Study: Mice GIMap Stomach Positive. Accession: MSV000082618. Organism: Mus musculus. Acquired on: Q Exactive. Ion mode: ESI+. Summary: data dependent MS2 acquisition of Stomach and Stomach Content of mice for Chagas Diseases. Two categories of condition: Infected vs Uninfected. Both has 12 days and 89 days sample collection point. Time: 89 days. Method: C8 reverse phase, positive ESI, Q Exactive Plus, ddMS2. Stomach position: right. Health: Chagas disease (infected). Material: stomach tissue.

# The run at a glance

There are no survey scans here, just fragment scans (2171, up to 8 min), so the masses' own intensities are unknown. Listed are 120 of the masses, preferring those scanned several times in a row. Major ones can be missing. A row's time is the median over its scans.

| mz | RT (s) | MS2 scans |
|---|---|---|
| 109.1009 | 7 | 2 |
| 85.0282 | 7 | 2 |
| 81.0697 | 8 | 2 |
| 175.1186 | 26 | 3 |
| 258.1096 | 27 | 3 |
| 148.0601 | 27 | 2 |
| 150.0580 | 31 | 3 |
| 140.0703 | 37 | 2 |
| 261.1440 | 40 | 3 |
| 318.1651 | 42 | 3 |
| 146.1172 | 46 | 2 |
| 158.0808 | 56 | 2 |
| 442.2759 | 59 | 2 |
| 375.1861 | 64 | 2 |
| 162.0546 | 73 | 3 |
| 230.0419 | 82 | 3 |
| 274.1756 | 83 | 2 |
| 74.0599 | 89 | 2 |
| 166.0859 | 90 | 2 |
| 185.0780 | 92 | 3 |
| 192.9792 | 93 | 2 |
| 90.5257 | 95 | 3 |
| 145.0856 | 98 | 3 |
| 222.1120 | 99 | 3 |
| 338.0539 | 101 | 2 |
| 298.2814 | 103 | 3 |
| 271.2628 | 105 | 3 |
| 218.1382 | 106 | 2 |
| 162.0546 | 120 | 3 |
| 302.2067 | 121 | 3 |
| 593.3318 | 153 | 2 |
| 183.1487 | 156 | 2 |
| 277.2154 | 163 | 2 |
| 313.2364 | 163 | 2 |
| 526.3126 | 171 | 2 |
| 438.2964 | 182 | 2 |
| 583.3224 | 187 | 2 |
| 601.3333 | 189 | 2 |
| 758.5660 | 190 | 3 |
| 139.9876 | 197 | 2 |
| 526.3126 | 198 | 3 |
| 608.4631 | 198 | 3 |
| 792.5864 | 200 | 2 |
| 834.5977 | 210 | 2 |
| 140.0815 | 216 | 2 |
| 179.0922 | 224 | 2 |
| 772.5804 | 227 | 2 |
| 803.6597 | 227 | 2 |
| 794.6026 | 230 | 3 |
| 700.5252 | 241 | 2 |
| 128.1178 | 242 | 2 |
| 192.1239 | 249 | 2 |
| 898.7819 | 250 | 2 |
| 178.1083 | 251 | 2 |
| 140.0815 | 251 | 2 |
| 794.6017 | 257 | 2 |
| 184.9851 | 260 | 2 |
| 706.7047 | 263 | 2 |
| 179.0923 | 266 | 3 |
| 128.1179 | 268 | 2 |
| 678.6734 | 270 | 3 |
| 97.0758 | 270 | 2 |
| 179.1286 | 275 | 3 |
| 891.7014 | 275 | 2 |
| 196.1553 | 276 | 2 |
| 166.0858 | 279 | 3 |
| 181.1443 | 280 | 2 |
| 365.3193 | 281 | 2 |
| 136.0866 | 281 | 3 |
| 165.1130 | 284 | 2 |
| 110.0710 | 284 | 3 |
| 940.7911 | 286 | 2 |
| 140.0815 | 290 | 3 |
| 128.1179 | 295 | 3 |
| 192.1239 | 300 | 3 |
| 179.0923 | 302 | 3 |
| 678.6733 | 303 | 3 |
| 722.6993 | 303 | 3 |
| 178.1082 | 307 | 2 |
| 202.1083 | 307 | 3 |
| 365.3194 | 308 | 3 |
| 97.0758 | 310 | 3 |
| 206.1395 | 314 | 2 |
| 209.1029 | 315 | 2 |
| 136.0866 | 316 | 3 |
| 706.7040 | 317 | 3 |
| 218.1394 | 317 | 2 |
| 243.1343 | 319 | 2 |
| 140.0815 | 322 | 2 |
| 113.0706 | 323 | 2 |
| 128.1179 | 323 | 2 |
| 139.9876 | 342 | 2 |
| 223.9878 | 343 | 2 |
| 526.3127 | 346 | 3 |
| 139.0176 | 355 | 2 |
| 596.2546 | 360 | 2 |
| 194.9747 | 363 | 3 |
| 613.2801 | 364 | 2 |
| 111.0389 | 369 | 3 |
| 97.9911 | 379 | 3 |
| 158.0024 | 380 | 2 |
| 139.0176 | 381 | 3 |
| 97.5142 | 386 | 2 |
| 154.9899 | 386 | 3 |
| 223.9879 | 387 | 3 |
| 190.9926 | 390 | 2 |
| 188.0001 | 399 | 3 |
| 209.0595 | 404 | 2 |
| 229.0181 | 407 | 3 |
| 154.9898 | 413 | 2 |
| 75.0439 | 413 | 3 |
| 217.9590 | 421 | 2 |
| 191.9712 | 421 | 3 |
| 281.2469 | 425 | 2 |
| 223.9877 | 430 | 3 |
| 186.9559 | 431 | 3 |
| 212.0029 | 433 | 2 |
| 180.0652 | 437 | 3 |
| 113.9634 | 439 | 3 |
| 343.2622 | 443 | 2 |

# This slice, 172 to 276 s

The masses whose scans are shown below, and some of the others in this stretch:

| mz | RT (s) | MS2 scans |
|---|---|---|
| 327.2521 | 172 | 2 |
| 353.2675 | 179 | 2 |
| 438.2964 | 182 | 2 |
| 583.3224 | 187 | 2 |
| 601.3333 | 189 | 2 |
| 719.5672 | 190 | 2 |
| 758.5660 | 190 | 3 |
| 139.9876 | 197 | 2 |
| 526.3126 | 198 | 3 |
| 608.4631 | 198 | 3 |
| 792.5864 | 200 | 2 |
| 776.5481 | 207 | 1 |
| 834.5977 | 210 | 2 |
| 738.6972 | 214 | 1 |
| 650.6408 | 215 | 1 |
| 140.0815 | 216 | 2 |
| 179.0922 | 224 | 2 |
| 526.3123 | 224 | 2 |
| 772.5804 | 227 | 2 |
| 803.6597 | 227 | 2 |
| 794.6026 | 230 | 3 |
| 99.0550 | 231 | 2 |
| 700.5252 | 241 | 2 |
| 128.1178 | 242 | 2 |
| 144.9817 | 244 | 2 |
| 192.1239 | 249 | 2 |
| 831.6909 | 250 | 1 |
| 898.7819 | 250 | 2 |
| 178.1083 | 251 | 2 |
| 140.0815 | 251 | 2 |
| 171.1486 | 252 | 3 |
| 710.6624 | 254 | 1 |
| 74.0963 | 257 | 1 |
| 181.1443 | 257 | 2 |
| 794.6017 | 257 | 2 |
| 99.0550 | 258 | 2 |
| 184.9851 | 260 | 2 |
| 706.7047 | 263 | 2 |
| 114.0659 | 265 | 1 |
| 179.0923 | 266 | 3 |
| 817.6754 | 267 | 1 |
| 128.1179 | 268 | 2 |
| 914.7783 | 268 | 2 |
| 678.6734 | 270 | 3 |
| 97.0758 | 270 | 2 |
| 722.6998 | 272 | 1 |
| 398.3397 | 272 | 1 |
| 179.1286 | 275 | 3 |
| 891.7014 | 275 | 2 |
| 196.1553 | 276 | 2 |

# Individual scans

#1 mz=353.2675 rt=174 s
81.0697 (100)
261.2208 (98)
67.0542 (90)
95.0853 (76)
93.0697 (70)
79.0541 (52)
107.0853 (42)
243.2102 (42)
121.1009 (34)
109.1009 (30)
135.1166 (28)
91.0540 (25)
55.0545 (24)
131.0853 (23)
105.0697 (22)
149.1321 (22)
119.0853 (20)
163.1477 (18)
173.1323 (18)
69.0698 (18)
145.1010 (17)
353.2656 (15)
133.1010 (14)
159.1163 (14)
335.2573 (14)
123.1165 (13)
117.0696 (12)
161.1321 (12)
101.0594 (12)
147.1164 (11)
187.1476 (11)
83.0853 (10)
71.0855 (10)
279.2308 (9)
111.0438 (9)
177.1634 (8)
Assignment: A weak lead: MG 18:3, C21H36O4, [M+H]+. Confidence 0.57.
Assigned peaks:
- 353.2656: precursor
- 335.2573: C21H35O3+
- 279.2308: C18H31O2+
- 261.2208: C18H29O+
- 243.2102: C18H27+
- 187.1476: C14H19+
- 177.1634: C13H21+
- 173.1323: C13H17+
- 163.1477: C12H19+
- 161.1321: C12H17+
- 159.1163: C12H15+
- 149.1321: C11H17+
- 147.1164: C11H15+
- 145.1010: C11H13+
- 135.1166: C10H15+
- 133.1010: C10H13+
- 131.0853: C10H11+
- 123.1165: C9H15+
- 121.1009: C9H13+
- 119.0853: C9H11+
- 117.0696: C9H9+
- 111.0438: C6H7O2+
- 109.1009: C8H13+
- 107.0853: C8H11+
- 105.0697: C8H9+
- 101.0594: C5H9O2+
- 95.0853: C7H11+
- 93.0697: C7H9+
- 91.0540: C7H7+
- 83.0853: C6H11+
- 81.0697: C6H9+
- 79.0541: C6H7+
- 71.0855: C5H11+
- 69.0698: C5H9+
- 67.0542: C5H7+
- 55.0545: C4H7+

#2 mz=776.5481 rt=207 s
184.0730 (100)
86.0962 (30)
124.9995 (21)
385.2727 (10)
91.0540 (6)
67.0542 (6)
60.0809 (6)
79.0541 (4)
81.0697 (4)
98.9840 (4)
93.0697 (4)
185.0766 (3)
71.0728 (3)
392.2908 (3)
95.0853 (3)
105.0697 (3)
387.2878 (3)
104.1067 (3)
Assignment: Fragments with one fitting formula: 91.0540 C7H7+, 86.0962 C5H12N+, 67.0542 C5H7+, 60.0809 C3H10N+. No formula scored well. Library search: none.

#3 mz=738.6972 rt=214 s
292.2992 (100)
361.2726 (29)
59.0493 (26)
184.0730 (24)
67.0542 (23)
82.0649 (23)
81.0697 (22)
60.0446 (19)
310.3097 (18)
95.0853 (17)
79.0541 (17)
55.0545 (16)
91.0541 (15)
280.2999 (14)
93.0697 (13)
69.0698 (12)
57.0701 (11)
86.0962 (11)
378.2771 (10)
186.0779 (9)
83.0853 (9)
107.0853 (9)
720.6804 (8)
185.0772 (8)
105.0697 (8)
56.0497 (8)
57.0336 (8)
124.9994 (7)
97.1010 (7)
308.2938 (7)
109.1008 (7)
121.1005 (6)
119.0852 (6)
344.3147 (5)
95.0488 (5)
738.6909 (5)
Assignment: A weak lead: Cer 46:1;O4, C46H91NO5, [M+H]+. Confidence 0.51.
Assigned peaks:
- 738.6909: precursor
- 361.2726: C23H37O3+
- 344.3147: C20H42NO3+
- 310.3097: C20H40NO+
- 308.2938: C20H38NO+
- 292.2992: C20H38N+
- 280.2999: C19H38N+
- 121.1005: C9H13+
- 119.0852: C9H11+
- 109.1008: C8H13+
- 107.0853: C8H11+
- 105.0697: C8H9+
- 97.1010: C7H13+
- 95.0853: C7H11+
- 95.0488: C6H7O+
- 93.0697: C7H9+
- 91.0541: C7H7+
- 86.0962: C5H12N+
- 83.0853: C6H11+
- 82.0649: C5H8N+
- 81.0697: C6H9+
- 79.0541: C6H7+
- 69.0698: C5H9+
- 67.0542: C5H7+
- 60.0446: C2H6NO+
- 59.0493: C3H7O+
- 57.0701: C4H9+
- 57.0336: C3H5O+
- 56.0497: C3H6N+
- 55.0545: C4H7+

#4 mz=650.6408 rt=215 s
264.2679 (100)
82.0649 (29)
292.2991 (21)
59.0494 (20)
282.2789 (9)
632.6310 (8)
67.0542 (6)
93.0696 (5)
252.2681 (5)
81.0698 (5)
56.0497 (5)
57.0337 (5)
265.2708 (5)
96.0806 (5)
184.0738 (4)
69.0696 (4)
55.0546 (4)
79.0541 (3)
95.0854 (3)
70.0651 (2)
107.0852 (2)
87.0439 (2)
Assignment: [M+H]+ of Cer 18:1;O2/24:0, C42H83NO3 (rule-based lipid annotation).
Assigned peaks:
- 632.6310: C42H82NO2+
- 292.2991: C20H38N+
- 282.2789: C18H36NO+
- 264.2679: C18H34N+
- 252.2681: C17H34N+
- 96.0806: C6H10N+
- 93.0696: C7H9+
- 82.0649: C5H8N+
- 81.0698: C6H9+
- 69.0696: C5H9+
- 67.0542: C5H7+
- 59.0494: C3H7O+
- 57.0337: C3H5O+
- 56.0497: C3H6N+
- 55.0546: C4H7+

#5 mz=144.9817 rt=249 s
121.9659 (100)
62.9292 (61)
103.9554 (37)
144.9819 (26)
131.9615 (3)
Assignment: Likely inorganic or metal-containing ion. Confidence 0.80.

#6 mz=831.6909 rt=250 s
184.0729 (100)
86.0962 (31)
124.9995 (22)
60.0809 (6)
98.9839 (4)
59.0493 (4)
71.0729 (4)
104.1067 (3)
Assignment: Best ion formula, uncertain: C47H96N2O7P+. Another ion of the same compound would help confirm this. Confidence 0.81.
Assigned peaks:
- 184.0729: C5H15NO4P+
- 124.9995: C2H6O4P+
- 98.9839: H4O4P+
- 86.0962: C5H12N+
- 60.0809: C3H10N+

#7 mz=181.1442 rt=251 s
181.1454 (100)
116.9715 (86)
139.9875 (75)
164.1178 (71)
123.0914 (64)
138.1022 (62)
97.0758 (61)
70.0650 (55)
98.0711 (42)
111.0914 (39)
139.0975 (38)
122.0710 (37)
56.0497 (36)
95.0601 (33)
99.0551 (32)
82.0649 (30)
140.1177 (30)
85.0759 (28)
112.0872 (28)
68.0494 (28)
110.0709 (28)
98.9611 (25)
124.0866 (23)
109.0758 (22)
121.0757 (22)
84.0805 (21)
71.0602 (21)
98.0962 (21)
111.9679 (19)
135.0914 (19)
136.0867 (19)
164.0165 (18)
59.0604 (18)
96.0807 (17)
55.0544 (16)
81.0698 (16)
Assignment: Composition C9H17N4+; not identified further. Confidence 0.95.
Assigned peaks:
- 181.1454: precursor
- 164.1178: C9H14N3+
- 140.1177: C7H14N3+
- 139.0975: C6H11N4+
- 138.1022: C7H12N3+
- 136.0867: C7H10N3+
- 135.0914: C8H11N2+
- 124.0866: C6H10N3+
- 123.0914: C7H11N2+
- 122.0710: C6H8N3+
- 121.0757: C7H9N2+
- 112.0872: C5H10N3+
- 111.0914: C6H11N2+
- 110.0709: C5H8N3+
- 109.0758: C6H9N2+
- 98.0962: C6H12N+
- 98.0711: C4H8N3+
- 97.0758: C5H9N2+
- 96.0807: C6H10N+
- 95.0601: C5H7N2+
- 85.0759: C4H9N2+
- 84.0805: C5H10N+
- 82.0649: C5H8N+
- 81.0698: C6H9+
- 71.0602: C3H7N2+
- 70.0650: C4H8N+
- 68.0494: C4H6N+
- 59.0604: C2H7N2+
- 56.0497: C3H6N+
- 55.0544: C4H7+

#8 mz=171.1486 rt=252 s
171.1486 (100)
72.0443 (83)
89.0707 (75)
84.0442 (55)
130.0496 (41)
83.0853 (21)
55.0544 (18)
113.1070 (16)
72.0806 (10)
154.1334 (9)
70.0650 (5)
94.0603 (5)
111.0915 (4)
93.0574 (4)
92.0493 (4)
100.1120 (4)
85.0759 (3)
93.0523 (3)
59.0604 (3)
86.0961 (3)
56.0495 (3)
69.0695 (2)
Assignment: Ion C9H19N2O+, likely [M+H]+ of C9H18N2O; structure open. Confidence 0.80.
Assigned peaks:
- 171.1486: precursor
- 113.1070: C6H13N2+
- 111.0915: C6H11N2+
- 100.1120: C6H14N+
- 92.0493: C6H6N+
- 89.0707: C3H9N2O+
- 84.0442: C4H6NO+
- 83.0853: C6H11+
- 72.0806: C4H10N+
- 72.0443: C3H6NO+
- 70.0650: C4H8N+
- 55.0544: C4H7+

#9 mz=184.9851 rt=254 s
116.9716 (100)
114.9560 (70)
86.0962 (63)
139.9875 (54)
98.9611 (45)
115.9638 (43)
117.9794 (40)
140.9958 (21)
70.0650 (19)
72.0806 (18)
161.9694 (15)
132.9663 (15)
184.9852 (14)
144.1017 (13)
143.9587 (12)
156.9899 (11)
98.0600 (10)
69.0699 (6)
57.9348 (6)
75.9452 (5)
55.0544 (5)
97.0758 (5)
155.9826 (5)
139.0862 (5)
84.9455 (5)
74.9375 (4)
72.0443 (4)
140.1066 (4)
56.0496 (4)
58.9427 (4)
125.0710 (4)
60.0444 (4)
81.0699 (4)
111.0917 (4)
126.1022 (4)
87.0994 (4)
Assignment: Likely inorganic or metal-containing ion. Confidence 0.80.

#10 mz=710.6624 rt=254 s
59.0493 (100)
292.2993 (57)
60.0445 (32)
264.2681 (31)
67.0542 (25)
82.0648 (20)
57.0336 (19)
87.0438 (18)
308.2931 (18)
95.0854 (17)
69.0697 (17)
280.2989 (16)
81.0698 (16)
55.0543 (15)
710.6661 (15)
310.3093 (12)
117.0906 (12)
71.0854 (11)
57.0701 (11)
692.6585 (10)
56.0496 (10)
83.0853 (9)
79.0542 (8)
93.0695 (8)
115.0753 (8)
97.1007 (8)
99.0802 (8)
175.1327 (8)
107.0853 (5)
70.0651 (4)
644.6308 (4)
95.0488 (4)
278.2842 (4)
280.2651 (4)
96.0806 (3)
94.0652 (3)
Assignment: A weak lead: Cer 44:1;O4, C44H87NO5, [M+H]+. A better scan would help confirm this. Confidence 0.66.
Assigned peaks:
- 710.6661: precursor
- 644.6308: C43H82NO2+
- 310.3093: C20H40NO+
- 308.2931: C20H38NO+
- 292.2993: C20H38N+
- 280.2989: C19H38N+
- 264.2681: C18H34N+
- 175.1327: C9H19O3+
- 117.0906: C6H13O2+
- 115.0753: C6H11O2+
- 107.0853: C8H11+
- 99.0802: C6H11O+
- 97.1007: C7H13+
- 95.0854: C7H11+
- 95.0488: C6H7O+
- 93.0695: C7H9+
- 87.0438: C4H7O2+
- 83.0853: C6H11+
- 82.0648: C5H8N+
- 81.0698: C6H9+
- 79.0542: C6H7+
- 71.0854: C5H11+
- 70.0651: C4H8N+
- 69.0697: C5H9+
- 67.0542: C5H7+
- 60.0445: C2H6NO+
- 59.0493: C3H7O+
- 57.0701: C4H9+
- 57.0336: C3H5O+
- 56.0496: C3H6N+
- 55.0543: C4H7+

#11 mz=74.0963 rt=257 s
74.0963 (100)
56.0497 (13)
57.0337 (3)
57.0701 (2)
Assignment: Best ion formula, uncertain: C4H12N+. Possibly formed in the source.

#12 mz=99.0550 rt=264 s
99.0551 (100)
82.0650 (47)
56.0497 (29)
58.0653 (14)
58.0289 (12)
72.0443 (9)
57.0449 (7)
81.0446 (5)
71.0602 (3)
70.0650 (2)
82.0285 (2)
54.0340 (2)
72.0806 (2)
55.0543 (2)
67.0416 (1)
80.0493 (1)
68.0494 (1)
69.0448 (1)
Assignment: Ion C4H7N2O+, likely [M+H]+ of C4H6N2O; structure open. Confidence 0.87.
Assigned peaks:
- 99.0551: precursor
- 82.0285: C4H4NO+
- 81.0446: C4H5N2+
- 72.0443: C3H6NO+
- 71.0602: C3H7N2+
- 58.0289: C2H4NO+
- 57.0449: C2H5N2+
- 56.0497: C3H6N+
- 54.0340: C3H4N+

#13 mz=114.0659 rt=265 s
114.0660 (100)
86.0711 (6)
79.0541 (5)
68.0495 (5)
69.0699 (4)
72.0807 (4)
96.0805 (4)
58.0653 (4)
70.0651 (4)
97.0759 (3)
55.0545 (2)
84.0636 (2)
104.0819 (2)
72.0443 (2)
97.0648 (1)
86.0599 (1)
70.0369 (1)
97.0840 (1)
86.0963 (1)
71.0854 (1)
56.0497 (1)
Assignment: Ion C4H8N3O+, likely [M+H]+ of C4H7N3O; structure open.

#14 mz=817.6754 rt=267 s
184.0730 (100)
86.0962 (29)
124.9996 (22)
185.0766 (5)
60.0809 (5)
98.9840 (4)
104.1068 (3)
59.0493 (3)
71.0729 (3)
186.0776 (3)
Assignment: Fragments with one fitting formula: 86.0962 C5H12N+, 60.0809 C3H10N+. No formula scored well. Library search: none.

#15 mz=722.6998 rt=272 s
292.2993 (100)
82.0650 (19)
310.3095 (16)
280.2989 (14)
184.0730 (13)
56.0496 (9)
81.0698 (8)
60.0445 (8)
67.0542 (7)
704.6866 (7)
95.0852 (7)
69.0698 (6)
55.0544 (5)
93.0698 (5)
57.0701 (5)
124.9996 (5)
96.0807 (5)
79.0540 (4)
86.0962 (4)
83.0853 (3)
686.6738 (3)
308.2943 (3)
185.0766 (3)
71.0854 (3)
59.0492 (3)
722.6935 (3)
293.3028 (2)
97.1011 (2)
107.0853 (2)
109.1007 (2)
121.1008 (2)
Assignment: Ion C46H92NO4+, likely [M+H]+ of C46H91NO4; structure open. Confidence 0.89.
Assigned peaks:
- 722.6935: precursor
- 310.3095: C20H40NO+
- 292.2993: C20H38N+
- 280.2989: C19H38N+
- 96.0807: C6H10N+
- 95.0852: C7H11+
- 93.0698: C7H9+
- 82.0650: C5H8N+
- 81.0698: C6H9+
- 79.0540: C6H7+
- 69.0698: C5H9+
- 67.0542: C5H7+
- 60.0445: C2H6NO+
- 57.0701: C4H9+
- 56.0496: C3H6N+
- 55.0544: C4H7+

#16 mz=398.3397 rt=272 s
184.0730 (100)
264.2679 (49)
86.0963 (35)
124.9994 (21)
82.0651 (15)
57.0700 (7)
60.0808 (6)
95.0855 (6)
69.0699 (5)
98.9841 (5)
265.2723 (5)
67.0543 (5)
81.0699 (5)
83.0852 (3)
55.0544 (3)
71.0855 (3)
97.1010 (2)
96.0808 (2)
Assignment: Fragments with one fitting formula: 95.0855 C7H11+, 86.0963 C5H12N+, 82.0651 C5H8N+, 69.0699 C5H9+, 60.0808 C3H10N+, 57.0700 C4H9+. No formula scored well. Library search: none.

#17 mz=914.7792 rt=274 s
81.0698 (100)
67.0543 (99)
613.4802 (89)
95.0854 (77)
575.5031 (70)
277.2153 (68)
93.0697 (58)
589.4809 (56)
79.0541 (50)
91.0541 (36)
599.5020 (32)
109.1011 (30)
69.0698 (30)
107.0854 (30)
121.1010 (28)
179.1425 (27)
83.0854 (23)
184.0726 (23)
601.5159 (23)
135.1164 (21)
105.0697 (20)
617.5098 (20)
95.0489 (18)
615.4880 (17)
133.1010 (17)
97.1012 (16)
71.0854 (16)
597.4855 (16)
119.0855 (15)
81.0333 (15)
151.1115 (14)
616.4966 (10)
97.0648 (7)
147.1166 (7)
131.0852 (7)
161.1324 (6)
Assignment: Best ion formula, uncertain: C57H104NO7+. Confidence 0.58.
Assigned peaks:
- 613.4802: C39H65O5+
- 601.5159: C39H69O4+
- 599.5020: C39H67O4+
- 597.4855: C39H65O4+
- 589.4809: C37H65O5+
- 575.5031: C37H67O4+
- 277.2153: C18H29O2+
- 179.1425: C12H19O+
- 161.1324: C12H17+
- 151.1115: C10H15O+
- 147.1166: C11H15+
- 135.1164: C10H15+
- 133.1010: C10H13+
- 131.0852: C10H11+
- 121.1010: C9H13+
- 119.0855: C9H11+
- 109.1011: C8H13+
- 107.0854: C8H11+
- 105.0697: C8H9+
- 97.1012: C7H13+
- 97.0648: C6H9O+
- 95.0854: C7H11+
- 95.0489: C6H7O+
- 93.0697: C7H9+
- 91.0541: C7H7+
- 83.0854: C6H11+
- 81.0698: C6H9+
- 81.0333: C5H5O+
- 79.0541: C6H7+
- 71.0854: C5H11+
- 69.0698: C5H9+
- 67.0543: C5H7+

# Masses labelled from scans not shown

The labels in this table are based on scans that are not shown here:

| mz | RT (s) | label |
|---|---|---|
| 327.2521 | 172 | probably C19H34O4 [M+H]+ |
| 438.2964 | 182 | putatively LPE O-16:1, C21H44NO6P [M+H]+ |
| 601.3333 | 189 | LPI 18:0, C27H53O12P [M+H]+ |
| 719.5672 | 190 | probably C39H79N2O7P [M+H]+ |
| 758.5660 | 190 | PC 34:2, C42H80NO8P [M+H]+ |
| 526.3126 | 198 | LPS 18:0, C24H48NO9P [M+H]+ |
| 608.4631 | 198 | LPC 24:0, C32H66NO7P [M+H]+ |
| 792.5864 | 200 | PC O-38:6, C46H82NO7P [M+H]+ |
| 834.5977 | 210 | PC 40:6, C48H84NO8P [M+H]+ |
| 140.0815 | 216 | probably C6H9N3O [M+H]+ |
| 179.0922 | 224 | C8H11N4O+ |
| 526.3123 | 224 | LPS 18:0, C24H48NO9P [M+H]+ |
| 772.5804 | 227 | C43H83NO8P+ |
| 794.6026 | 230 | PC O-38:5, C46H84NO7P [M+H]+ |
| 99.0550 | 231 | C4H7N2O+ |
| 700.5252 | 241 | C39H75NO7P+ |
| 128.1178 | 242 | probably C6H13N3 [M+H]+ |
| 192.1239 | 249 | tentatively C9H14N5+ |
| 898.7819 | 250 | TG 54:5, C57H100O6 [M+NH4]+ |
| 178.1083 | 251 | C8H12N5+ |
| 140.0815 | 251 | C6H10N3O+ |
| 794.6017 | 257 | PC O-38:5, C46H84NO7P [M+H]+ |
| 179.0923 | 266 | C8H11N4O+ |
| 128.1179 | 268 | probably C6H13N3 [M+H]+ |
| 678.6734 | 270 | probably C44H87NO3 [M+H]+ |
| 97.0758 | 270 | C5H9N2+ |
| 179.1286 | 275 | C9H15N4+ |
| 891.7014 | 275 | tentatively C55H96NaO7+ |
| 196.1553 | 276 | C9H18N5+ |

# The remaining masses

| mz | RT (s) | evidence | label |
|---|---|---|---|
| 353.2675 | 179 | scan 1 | tentatively MG 18:3, C21H36O4 [M+H]+ |
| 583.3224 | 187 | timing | probably [M+H-H2O]+ of the molecule that gives 601.3333 (LPI 18:0) |
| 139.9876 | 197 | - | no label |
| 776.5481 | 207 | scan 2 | no label |
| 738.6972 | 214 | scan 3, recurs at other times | tentatively Cer 46:1;O4, C46H91NO5 [M+H]+ (perhaps background, or a peak's tail) |
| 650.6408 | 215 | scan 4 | Cer 18:1;O2/24:0, C42H83NO3 [M+H]+ |
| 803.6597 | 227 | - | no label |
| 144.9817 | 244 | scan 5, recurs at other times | probably an inorganic or metal-containing ion (perhaps background, or a peak's tail) |
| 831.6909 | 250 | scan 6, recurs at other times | tentatively C47H96N2O7P+ (perhaps background, or a peak's tail) |
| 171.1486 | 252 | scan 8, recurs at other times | probably C9H18N2O [M+H]+ (perhaps background, or a peak's tail) |
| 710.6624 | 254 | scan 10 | tentatively Cer 44:1;O4, C44H87NO5 [M+H]+ |
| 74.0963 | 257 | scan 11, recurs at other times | tentatively C4H12N+ (perhaps background, or a peak's tail) |
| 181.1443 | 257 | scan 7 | C9H17N4+ |
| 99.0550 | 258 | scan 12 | probably C4H6N2O [M+H]+ |
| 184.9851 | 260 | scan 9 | probably an inorganic or metal-containing ion |
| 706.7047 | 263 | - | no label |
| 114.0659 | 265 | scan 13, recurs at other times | probably C4H7N3O [M+H]+ (perhaps background, or a peak's tail) |
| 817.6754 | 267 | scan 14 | no label |
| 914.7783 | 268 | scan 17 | tentatively C57H104NO7+ |
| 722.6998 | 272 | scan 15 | probably C46H91NO4 [M+H]+ |
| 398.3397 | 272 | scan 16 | no label |

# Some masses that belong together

- At 189 s, 2 masses probably come from one molecule, LPI 18:0 (C27H53O12P): 601.3333 [M+H]+ and 583.3224 [M+H-H2O]+.